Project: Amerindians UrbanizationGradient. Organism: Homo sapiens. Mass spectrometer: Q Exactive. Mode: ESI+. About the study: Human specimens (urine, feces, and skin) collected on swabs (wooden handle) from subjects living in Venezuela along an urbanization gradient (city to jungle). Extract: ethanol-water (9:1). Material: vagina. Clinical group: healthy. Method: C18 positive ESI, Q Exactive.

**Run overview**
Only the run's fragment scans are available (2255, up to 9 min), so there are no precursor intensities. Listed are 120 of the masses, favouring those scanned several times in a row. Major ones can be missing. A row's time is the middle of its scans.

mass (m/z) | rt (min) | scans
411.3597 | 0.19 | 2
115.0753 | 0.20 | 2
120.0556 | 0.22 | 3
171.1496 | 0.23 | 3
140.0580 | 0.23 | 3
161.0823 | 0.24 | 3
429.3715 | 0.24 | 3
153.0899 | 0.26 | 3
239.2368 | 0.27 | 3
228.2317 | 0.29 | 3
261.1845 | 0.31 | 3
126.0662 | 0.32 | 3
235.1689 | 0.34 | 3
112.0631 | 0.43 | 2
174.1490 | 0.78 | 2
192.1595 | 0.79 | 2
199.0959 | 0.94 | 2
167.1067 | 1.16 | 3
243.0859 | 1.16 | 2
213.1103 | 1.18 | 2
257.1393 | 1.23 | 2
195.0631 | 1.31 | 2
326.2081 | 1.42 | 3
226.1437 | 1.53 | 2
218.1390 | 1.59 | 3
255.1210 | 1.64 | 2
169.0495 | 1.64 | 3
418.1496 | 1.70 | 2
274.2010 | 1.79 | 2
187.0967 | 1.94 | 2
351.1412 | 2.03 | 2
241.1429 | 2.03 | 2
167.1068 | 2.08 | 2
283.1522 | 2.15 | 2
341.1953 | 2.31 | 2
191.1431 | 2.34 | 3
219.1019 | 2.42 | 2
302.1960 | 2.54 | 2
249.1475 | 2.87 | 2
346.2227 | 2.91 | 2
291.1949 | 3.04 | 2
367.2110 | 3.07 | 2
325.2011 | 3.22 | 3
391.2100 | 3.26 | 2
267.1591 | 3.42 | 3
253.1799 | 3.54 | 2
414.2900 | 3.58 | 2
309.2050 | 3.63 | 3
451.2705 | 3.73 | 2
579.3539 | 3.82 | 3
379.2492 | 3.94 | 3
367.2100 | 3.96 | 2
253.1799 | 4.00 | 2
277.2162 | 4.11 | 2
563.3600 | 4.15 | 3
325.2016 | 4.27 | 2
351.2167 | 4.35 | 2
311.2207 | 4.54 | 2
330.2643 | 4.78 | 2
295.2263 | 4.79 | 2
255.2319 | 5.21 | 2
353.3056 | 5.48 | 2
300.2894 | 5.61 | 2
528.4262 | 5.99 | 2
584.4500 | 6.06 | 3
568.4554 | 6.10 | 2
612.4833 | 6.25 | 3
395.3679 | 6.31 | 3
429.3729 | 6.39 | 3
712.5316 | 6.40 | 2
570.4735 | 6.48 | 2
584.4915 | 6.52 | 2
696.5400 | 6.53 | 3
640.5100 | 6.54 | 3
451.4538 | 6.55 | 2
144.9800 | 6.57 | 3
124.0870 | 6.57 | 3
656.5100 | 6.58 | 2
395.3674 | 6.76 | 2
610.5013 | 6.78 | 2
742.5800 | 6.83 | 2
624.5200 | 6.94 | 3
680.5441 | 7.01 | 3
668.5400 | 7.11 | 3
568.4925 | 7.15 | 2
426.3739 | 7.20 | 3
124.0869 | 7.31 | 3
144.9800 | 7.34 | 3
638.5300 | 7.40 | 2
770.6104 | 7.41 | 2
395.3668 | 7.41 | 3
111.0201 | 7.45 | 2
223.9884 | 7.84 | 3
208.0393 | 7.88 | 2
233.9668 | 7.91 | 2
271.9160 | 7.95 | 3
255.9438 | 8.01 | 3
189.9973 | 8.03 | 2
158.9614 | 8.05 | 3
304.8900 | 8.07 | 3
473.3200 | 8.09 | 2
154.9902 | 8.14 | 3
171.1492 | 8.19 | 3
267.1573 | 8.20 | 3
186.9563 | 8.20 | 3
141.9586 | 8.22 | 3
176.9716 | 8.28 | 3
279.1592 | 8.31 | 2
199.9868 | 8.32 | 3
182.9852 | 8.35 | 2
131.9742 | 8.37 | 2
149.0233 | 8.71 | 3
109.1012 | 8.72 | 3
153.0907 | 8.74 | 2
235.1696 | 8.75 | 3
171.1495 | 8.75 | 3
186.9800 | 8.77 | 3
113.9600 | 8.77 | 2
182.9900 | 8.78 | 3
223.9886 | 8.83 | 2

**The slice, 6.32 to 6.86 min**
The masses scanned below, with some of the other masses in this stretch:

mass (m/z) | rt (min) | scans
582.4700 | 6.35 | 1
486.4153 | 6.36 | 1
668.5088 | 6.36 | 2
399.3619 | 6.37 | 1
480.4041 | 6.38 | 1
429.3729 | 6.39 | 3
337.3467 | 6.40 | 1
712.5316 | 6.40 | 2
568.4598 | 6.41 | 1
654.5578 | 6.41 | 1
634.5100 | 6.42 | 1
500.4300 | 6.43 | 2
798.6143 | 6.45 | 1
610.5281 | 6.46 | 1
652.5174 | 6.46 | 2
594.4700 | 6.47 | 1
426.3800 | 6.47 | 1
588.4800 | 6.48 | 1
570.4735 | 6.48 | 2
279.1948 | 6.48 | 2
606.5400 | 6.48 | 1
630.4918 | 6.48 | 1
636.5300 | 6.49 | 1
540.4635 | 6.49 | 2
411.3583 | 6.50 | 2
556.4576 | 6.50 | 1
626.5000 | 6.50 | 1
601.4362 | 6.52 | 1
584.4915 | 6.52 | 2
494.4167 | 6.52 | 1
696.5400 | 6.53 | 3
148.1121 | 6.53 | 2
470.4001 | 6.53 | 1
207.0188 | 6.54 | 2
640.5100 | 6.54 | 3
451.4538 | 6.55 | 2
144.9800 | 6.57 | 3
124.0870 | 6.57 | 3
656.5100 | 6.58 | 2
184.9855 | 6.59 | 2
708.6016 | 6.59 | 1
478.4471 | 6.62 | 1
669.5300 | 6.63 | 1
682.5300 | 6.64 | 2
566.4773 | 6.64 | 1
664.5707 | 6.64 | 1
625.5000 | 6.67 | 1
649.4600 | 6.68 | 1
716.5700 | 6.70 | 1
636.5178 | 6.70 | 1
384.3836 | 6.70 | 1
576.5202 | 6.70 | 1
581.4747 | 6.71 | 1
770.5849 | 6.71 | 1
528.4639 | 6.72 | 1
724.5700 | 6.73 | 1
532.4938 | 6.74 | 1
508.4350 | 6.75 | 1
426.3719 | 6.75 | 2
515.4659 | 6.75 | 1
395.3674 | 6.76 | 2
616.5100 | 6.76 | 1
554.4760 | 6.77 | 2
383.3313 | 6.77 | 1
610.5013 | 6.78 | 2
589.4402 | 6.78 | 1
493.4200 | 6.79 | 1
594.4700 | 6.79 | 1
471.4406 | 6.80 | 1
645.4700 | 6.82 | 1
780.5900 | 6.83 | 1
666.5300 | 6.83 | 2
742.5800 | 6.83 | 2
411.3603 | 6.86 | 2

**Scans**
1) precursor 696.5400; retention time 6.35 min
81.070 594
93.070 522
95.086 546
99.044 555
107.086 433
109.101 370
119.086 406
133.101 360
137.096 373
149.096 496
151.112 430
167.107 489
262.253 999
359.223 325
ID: Tentative composition C40H74NO8+. A better scan would help confirm this.
Annotated peaks: 81.070: C6H9+; 93.070: C7H9+; 95.086: C7H11+; 99.044: C5H7O2+; 107.086: C8H11+; 109.101: C8H13+; 119.086: C9H11+; 137.096: C9H13O+; 149.096: C10H13O+; 151.112: C10H15O+; 167.107: C10H15O2+; 262.253: C18H32N+; 359.223: C22H31O4+

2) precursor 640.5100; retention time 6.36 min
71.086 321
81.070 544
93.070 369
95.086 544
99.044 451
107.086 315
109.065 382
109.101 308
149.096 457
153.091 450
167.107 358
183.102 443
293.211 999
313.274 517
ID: Small ions: 149.096 C10H13O+, 109.101 C8H13+, 109.065 C7H9O+, 107.086 C8H11+, 99.044 C5H7O2+, 95.086 C7H11+, 93.070 C7H9+, 81.070 C6H9+, 71.086 C5H11+.

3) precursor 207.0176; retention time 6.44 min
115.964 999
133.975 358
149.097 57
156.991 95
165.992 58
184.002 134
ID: Likely inorganic or metal-containing ion.

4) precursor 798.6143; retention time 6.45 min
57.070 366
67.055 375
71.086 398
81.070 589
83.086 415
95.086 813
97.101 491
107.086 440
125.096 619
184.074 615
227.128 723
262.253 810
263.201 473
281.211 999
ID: Small ions: 107.086 C8H11+, 97.101 C7H13+, 95.086 C7H11+, 83.086 C6H11+, 81.070 C6H9+, 71.086 C5H11+, 67.055 C5H7+, 57.070 C4H9+.

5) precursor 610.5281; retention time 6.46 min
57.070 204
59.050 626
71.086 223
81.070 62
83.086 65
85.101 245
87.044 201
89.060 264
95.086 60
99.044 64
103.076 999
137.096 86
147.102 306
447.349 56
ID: Ion C33H72NO8+, likely [M+NH4]+ of C33H68O8; structure open. Likely class: Organooxygen compounds. A better scan would help confirm this.
Candidates for C33H68O8 [M+NH4]+, with the chance of each: CCCCCCCCCCCCCCCOCC(C)OCC(C)OCC(C)OCC(C)OCCOCCOCCO 0.14; CCCCCCCCCCCCCCOCC(C)OCC(C)OCC(C)OCC(C)OCC(C)OCCOCCO 0.08; something else 0.78
Annotated peaks: 57.070: C4H9+; 59.050: C3H7O+; 71.086: C5H11+; 81.070: C6H9+; 83.086: C6H11+; 85.101: C6H13+; 87.044: C4H7O2+; 95.086: C7H11+; 99.044: C5H7O2+; 103.076: C5H11O2+; 137.096: C9H13O+; 147.102: C7H15O3+

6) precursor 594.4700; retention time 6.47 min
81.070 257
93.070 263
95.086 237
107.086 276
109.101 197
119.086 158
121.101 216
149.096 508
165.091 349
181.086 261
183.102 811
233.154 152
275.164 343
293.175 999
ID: Ion C35H64NO6+, likely [M+NH4]+ of C35H60O6; structure open. A better scan would help confirm this.
Annotated peaks: 81.070: C6H9+; 93.070: C7H9+; 95.086: C7H11+; 107.086: C8H11+; 109.101: C8H13+; 119.086: C9H11+; 149.096: C10H13O+; 165.091: C10H13O2+; 181.086: C10H13O3+; 183.102: C10H15O3+; 233.154: C15H21O2+; 275.164: C17H23O3+; 293.175: C17H25O4+

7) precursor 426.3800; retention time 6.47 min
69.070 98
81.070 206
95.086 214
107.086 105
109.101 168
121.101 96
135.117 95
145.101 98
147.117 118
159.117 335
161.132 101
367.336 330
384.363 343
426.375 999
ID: Small ions: 161.132 C12H17+, 159.117 C12H15+, 147.117 C11H15+, 145.101 C11H13+, 135.117 C10H15+, 109.101 C8H13+, 107.086 C8H11+, 95.086 C7H11+, 81.070 C6H9+, 69.070 C5H9+.

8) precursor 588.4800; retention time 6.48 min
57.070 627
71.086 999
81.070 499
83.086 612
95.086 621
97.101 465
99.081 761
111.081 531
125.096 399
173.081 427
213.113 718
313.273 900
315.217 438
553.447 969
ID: Small ions: 111.081 C7H11O+, 99.081 C6H11O+, 97.101 C7H13+, 95.086 C7H11+, 83.086 C6H11+, 81.070 C6H9+, 71.086 C5H11+, 57.070 C4H9+.

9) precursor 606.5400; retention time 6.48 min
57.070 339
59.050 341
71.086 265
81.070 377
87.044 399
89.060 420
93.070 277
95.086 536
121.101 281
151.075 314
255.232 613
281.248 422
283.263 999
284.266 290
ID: Small ions: 95.086 C7H11+, 93.070 C7H9+, 89.060 C4H9O2+, 87.044 C4H7O2+, 81.070 C6H9+, 71.086 C5H11+, 59.050 C3H7O+, 57.070 C4H9+.

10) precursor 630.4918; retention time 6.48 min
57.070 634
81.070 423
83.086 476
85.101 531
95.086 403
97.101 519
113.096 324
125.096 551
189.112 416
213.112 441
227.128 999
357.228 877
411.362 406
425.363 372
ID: Small ions: 97.101 C7H13+, 95.086 C7H11+, 85.101 C6H13+, 83.086 C6H11+, 81.070 C6H9+, 57.070 C4H9+. Formula candidates: C35H68NO8+, score 0.27.

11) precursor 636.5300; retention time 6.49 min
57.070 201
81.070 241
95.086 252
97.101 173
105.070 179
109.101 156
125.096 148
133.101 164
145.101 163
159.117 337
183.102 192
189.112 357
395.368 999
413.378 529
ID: Small ions: 159.117 C12H15+, 145.101 C11H13+, 109.101 C8H13+, 105.070 C8H9+, 97.101 C7H13+, 95.086 C7H11+, 81.070 C6H9+, 57.070 C4H9+. Formula candidates: C37H70N3O5+, score 0.23.

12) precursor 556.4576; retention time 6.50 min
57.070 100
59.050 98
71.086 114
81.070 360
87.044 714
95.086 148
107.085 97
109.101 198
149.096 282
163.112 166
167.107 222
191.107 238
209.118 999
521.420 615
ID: Ion C32H62NO6+, likely [M+NH4]+ of C32H58O6; structure open.
Annotated peaks: 57.070: C4H9+; 59.050: C3H7O+; 71.086: C5H11+; 81.070: C6H9+; 87.044: C4H7O2+; 95.086: C7H11+; 107.085: C8H11+; 109.101: C8H13+; 149.096: C10H13O+; 163.112: C11H15O+; 167.107: C10H15O2+; 191.107: C12H15O2+; 209.118: C12H17O3+; 521.420: C32H57O5+ (loss of H2O + NH3)

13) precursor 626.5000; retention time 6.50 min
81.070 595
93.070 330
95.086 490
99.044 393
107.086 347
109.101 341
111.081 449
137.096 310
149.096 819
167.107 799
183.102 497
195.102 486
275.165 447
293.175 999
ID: Tentative composition C36H68NO7+.
Annotated peaks: 81.070: C6H9+; 93.070: C7H9+; 95.086: C7H11+; 99.044: C5H7O2+; 107.086: C8H11+; 109.101: C8H13+; 111.081: C7H11O+; 137.096: C9H13O+; 149.096: C10H13O+; 167.107: C10H15O2+; 183.102: C10H15O3+; 195.102: C11H15O3+; 275.165: C17H23O3+; 293.175: C17H25O4+

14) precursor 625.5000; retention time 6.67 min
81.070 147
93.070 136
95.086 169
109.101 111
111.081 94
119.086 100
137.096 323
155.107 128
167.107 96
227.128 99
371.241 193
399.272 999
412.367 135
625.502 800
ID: Small ions: 119.086 C9H11+, 109.101 C8H13+, 95.086 C7H11+, 93.070 C7H9+, 81.070 C6H9+.

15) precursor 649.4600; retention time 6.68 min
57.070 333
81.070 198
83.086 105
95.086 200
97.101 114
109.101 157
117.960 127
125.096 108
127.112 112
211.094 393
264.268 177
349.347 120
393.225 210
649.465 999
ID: Small ions: 109.101 C8H13+, 97.101 C7H13+, 95.086 C7H11+, 83.086 C6H11+, 81.070 C6H9+, 57.070 C4H9+.

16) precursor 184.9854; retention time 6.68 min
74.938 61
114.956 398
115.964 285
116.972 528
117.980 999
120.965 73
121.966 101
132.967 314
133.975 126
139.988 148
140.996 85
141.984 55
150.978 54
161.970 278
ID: Likely inorganic or metal-containing ion.

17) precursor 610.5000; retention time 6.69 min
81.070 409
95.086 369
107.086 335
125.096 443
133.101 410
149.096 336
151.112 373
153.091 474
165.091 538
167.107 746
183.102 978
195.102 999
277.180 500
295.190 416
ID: Small ions: 107.086 C8H11+, 95.086 C7H11+, 81.070 C6H9+.

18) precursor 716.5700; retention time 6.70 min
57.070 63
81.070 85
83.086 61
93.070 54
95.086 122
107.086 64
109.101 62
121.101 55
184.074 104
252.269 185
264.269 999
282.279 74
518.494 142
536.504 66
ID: Probably HexCer 34:1;O3, C40H77NO9, as [M+H]+.
Annotated peaks: 57.070: C4H9+; 81.070: C6H9+; 83.086: C6H11+; 93.070: C7H9+; 95.086: C7H11+; 107.086: C8H11+; 109.101: C8H13+; 252.269: C17H34N+; 264.269: C18H34N+; 282.279: C18H36NO+; 518.494: C34H64NO2+ (loss of C6H14O7); 536.504: C34H66NO3+ (loss of C6H12O6)

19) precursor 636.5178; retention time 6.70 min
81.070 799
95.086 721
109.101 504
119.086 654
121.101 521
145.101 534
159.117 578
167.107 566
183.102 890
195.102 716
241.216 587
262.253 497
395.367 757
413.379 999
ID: Small ions: 159.117 C12H15+, 145.101 C11H13+, 119.086 C9H11+, 109.101 C8H13+, 95.086 C7H11+, 81.070 C6H9+. Formula candidates: C38H70NO6+, score 0.41.

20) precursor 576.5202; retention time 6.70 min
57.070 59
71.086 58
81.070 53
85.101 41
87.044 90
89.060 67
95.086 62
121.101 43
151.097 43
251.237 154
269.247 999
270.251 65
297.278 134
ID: Formula candidates: C33H70NO6+, score 0.78. The first would be C33H66O6 as [M+NH4]+. Under C33H70NO6+: fragment formulas: 297.278 C19H37O2+, 269.247 C17H33O2+, 251.237 C17H31O+, 151.097 C6H15O4+, 95.086 C7H11+, 87.044 C4H7O2+, 85.101 C6H13+, 81.070 C6H9+, 71.086 C5H11+, 57.070 C4H9+.

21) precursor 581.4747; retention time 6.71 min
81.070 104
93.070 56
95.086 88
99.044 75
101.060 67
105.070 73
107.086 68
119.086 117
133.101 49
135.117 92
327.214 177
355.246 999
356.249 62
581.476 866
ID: Small ions: 135.117 C10H15+, 119.086 C9H11+, 107.086 C8H11+, 105.070 C8H9+, 95.086 C7H11+, 93.070 C7H9+, 81.070 C6H9+. Formula candidates: C33H66NaO6+, score 0.12.

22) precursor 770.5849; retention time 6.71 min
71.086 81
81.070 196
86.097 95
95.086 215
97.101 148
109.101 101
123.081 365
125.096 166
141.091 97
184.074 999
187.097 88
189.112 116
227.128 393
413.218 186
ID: Small ions: 109.101 C8H13+, 97.101 C7H13+, 95.086 C7H11+, 86.097 C5H12N+, 81.070 C6H9+, 71.086 C5H11+.

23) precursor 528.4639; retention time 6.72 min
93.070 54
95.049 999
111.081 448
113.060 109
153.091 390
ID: Formula candidates: C31H62NO5+, score 0.63. The first would be C31H58O5 as [M+NH4]+. Under C31H62NO5+: fragment formulas: 153.091 C9H13O2+, 113.060 C6H9O2+, 111.081 C7H11O+, 95.049 C6H7O+, 93.070 C7H9+.

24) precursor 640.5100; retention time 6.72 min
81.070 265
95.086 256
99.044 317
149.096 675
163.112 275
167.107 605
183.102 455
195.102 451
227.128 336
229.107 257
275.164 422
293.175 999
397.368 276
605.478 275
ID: Small ions: 163.112 C11H15O+, 95.086 C7H11+, 81.070 C6H9+.

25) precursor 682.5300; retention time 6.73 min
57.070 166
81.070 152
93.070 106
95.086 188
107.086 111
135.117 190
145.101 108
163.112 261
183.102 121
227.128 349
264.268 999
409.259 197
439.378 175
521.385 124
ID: Small ions: 145.101 C11H13+, 135.117 C10H15+, 107.086 C8H11+, 95.086 C7H11+, 93.070 C7H9+, 81.070 C6H9+, 57.070 C4H9+. Formula candidates: C36H78NO6P2+, score 0.18.

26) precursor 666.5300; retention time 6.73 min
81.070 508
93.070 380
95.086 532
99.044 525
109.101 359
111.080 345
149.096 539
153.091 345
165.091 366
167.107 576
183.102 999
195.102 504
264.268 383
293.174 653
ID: Tentative composition C39H72NO7+. A better scan would help confirm this.
Annotated peaks: 81.070: C6H9+; 93.070: C7H9+; 95.086: C7H11+; 99.044: C5H7O2+; 109.101: C8H13+; 111.080: C7H11O+; 149.096: C10H13O+; 153.091: C9H13O2+; 165.091: C10H13O2+; 167.107: C10H15O2+; 183.102: C10H15O3+; 195.102: C11H15O3+; 264.268: C18H34N+; 293.174: C17H25O4+

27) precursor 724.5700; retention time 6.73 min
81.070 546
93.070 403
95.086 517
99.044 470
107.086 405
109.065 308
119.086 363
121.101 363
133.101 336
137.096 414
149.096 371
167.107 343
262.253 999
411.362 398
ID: A weak lead: HexCer 36:3;O2, C42H77NO8, [M+H]+. A better scan would help confirm this.
Annotated peaks: 81.070: C6H9+; 93.070: C7H9+; 95.086: C7H11+; 99.044: C5H7O2+; 107.086: C8H11+; 109.065: C7H9O+; 119.086: C9H11+; 137.096: C9H13O+; 149.096: C10H13O+; 167.107: C10H15O2+; 262.253: C18H32N+

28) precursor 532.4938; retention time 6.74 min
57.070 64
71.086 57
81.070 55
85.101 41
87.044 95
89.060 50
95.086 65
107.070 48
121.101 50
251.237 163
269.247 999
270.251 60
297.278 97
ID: Tentative composition C31H66NO5+. Another ion of the same compound would help confirm this.
Annotated peaks: 57.070: C4H9+; 71.086: C5H11+; 81.070: C6H9+; 85.101: C6H13+; 87.044: C4H7O2+; 95.086: C7H11+; 107.070: C4H11O3+; 251.237: C17H31O+; 269.247: C17H33O2+

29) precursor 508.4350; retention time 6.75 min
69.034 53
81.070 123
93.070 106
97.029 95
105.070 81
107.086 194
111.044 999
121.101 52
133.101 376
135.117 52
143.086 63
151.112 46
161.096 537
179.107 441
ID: Ion C31H58NO4+, likely [M+NH4]+ of C31H54O4; structure open.
Annotated peaks: 69.034: C4H5O+; 81.070: C6H9+; 93.070: C7H9+; 97.029: C5H5O2+; 105.070: C8H9+; 107.086: C8H11+; 111.044: C6H7O2+; 135.117: C10H15+; 143.086: C11H11+; 151.112: C10H15O+; 161.096: C11H13O+; 179.107: C11H15O2+

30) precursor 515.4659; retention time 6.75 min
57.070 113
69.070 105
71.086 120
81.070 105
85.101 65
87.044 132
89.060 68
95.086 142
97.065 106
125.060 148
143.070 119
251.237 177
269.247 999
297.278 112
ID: Tentative composition C31H63O5+.
Candidates for C31H62O5 [M+H]+, with the chance of each: CC(O)CCCCCCCCCCCCCCCCCCCCCC(C)OC1OC(C)C(O)CC1O (in silico) 0.07; 2-[2,2,3,3-tetrakis(2-hydroxyethyl)cyclohenicosyl]ethanol, OCCC1CCCCCCCCCCCCCCCCCCC(CCO)(CCO)C1(CCO)CCO 0.04; [3-hydroxy-2,2-bis(hydroxymethyl)propyl] hexacosanoate, CCCCCCCCCCCCCCCCCCCCCCCCCC(=O)OCC(CO)(CO)CO 0.03; something else 0.86
Annotated peaks: 57.070: C4H9+; 69.070: C5H9+; 71.086: C5H11+; 81.070: C6H9+; 85.101: C6H13+; 87.044: C4H7O2+; 95.086: C7H11+; 97.065: C6H9O+; 125.060: C7H9O2+; 143.070: C7H11O3+; 251.237: C17H31O+; 269.247: C17H33O2+; 297.278: C19H37O2+

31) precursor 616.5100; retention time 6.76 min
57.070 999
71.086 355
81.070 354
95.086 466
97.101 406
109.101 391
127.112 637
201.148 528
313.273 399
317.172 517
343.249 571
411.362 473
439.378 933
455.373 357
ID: Small ions: 109.101 C8H13+, 97.101 C7H13+, 95.086 C7H11+, 81.070 C6H9+, 71.086 C5H11+, 57.070 C4H9+.

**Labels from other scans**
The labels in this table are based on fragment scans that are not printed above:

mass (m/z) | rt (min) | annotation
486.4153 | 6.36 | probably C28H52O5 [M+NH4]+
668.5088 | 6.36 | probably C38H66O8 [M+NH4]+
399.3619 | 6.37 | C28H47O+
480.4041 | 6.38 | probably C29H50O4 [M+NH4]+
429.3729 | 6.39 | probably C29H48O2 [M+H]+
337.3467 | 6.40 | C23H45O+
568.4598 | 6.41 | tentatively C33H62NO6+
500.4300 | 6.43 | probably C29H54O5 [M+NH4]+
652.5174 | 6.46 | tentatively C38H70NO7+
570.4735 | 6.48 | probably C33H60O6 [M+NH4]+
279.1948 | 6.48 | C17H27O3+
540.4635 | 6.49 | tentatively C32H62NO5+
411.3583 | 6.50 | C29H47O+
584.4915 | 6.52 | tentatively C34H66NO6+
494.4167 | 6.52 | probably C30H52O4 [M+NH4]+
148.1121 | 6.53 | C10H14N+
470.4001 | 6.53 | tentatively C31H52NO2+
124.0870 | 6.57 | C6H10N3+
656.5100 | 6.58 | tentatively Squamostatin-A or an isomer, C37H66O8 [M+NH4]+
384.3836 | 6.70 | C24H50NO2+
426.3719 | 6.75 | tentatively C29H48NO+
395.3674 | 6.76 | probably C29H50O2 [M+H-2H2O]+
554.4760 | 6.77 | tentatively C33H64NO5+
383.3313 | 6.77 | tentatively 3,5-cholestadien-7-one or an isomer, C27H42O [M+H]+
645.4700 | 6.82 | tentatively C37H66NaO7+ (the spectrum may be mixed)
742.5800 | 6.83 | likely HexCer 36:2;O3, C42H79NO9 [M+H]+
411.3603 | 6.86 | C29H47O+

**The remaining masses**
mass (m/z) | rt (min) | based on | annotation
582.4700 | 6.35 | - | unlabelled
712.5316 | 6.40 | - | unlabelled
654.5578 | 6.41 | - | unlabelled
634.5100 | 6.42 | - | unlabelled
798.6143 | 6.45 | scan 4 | unlabelled
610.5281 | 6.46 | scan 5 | probably C33H68O8 [M+NH4]+
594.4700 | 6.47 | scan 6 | probably C35H60O6 [M+NH4]+
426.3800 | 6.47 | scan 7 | unlabelled
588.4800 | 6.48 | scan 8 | unlabelled
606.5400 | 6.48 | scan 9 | unlabelled
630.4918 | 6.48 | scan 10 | unlabelled
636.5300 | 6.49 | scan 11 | unlabelled
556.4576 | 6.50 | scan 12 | probably C32H58O6 [M+NH4]+
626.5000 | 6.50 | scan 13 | tentatively C36H68NO7+
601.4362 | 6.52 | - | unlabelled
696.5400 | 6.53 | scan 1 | tentatively C40H74NO8+
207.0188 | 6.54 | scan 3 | probably an inorganic or metal-containing ion
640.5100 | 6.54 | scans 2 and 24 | unlabelled
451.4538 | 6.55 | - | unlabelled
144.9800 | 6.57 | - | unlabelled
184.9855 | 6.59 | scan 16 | probably an inorganic or metal-containing ion
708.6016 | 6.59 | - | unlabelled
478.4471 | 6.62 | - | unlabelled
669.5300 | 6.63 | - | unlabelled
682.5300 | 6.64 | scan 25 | unlabelled
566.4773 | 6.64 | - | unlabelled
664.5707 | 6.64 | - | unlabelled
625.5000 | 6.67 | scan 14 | unlabelled
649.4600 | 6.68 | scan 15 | unlabelled
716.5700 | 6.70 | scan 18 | likely HexCer 34:1;O3, C40H77NO9 [M+H]+
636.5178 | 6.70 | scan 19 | unlabelled
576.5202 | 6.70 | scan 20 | unlabelled
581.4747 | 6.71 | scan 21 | unlabelled
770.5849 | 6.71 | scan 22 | unlabelled
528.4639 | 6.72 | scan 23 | unlabelled
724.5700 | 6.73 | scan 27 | tentatively HexCer 36:3;O2, C42H77NO8 [M+H]+
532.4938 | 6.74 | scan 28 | tentatively C31H66NO5+
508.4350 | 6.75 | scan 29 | probably C31H54O4 [M+NH4]+
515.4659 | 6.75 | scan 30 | tentatively C31H63O5+
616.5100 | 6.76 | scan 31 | unlabelled
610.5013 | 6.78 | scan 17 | unlabelled
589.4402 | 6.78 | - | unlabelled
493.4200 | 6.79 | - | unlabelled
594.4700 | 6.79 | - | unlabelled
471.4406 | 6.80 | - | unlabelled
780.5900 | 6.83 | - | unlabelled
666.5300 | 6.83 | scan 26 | tentatively C39H72NO7+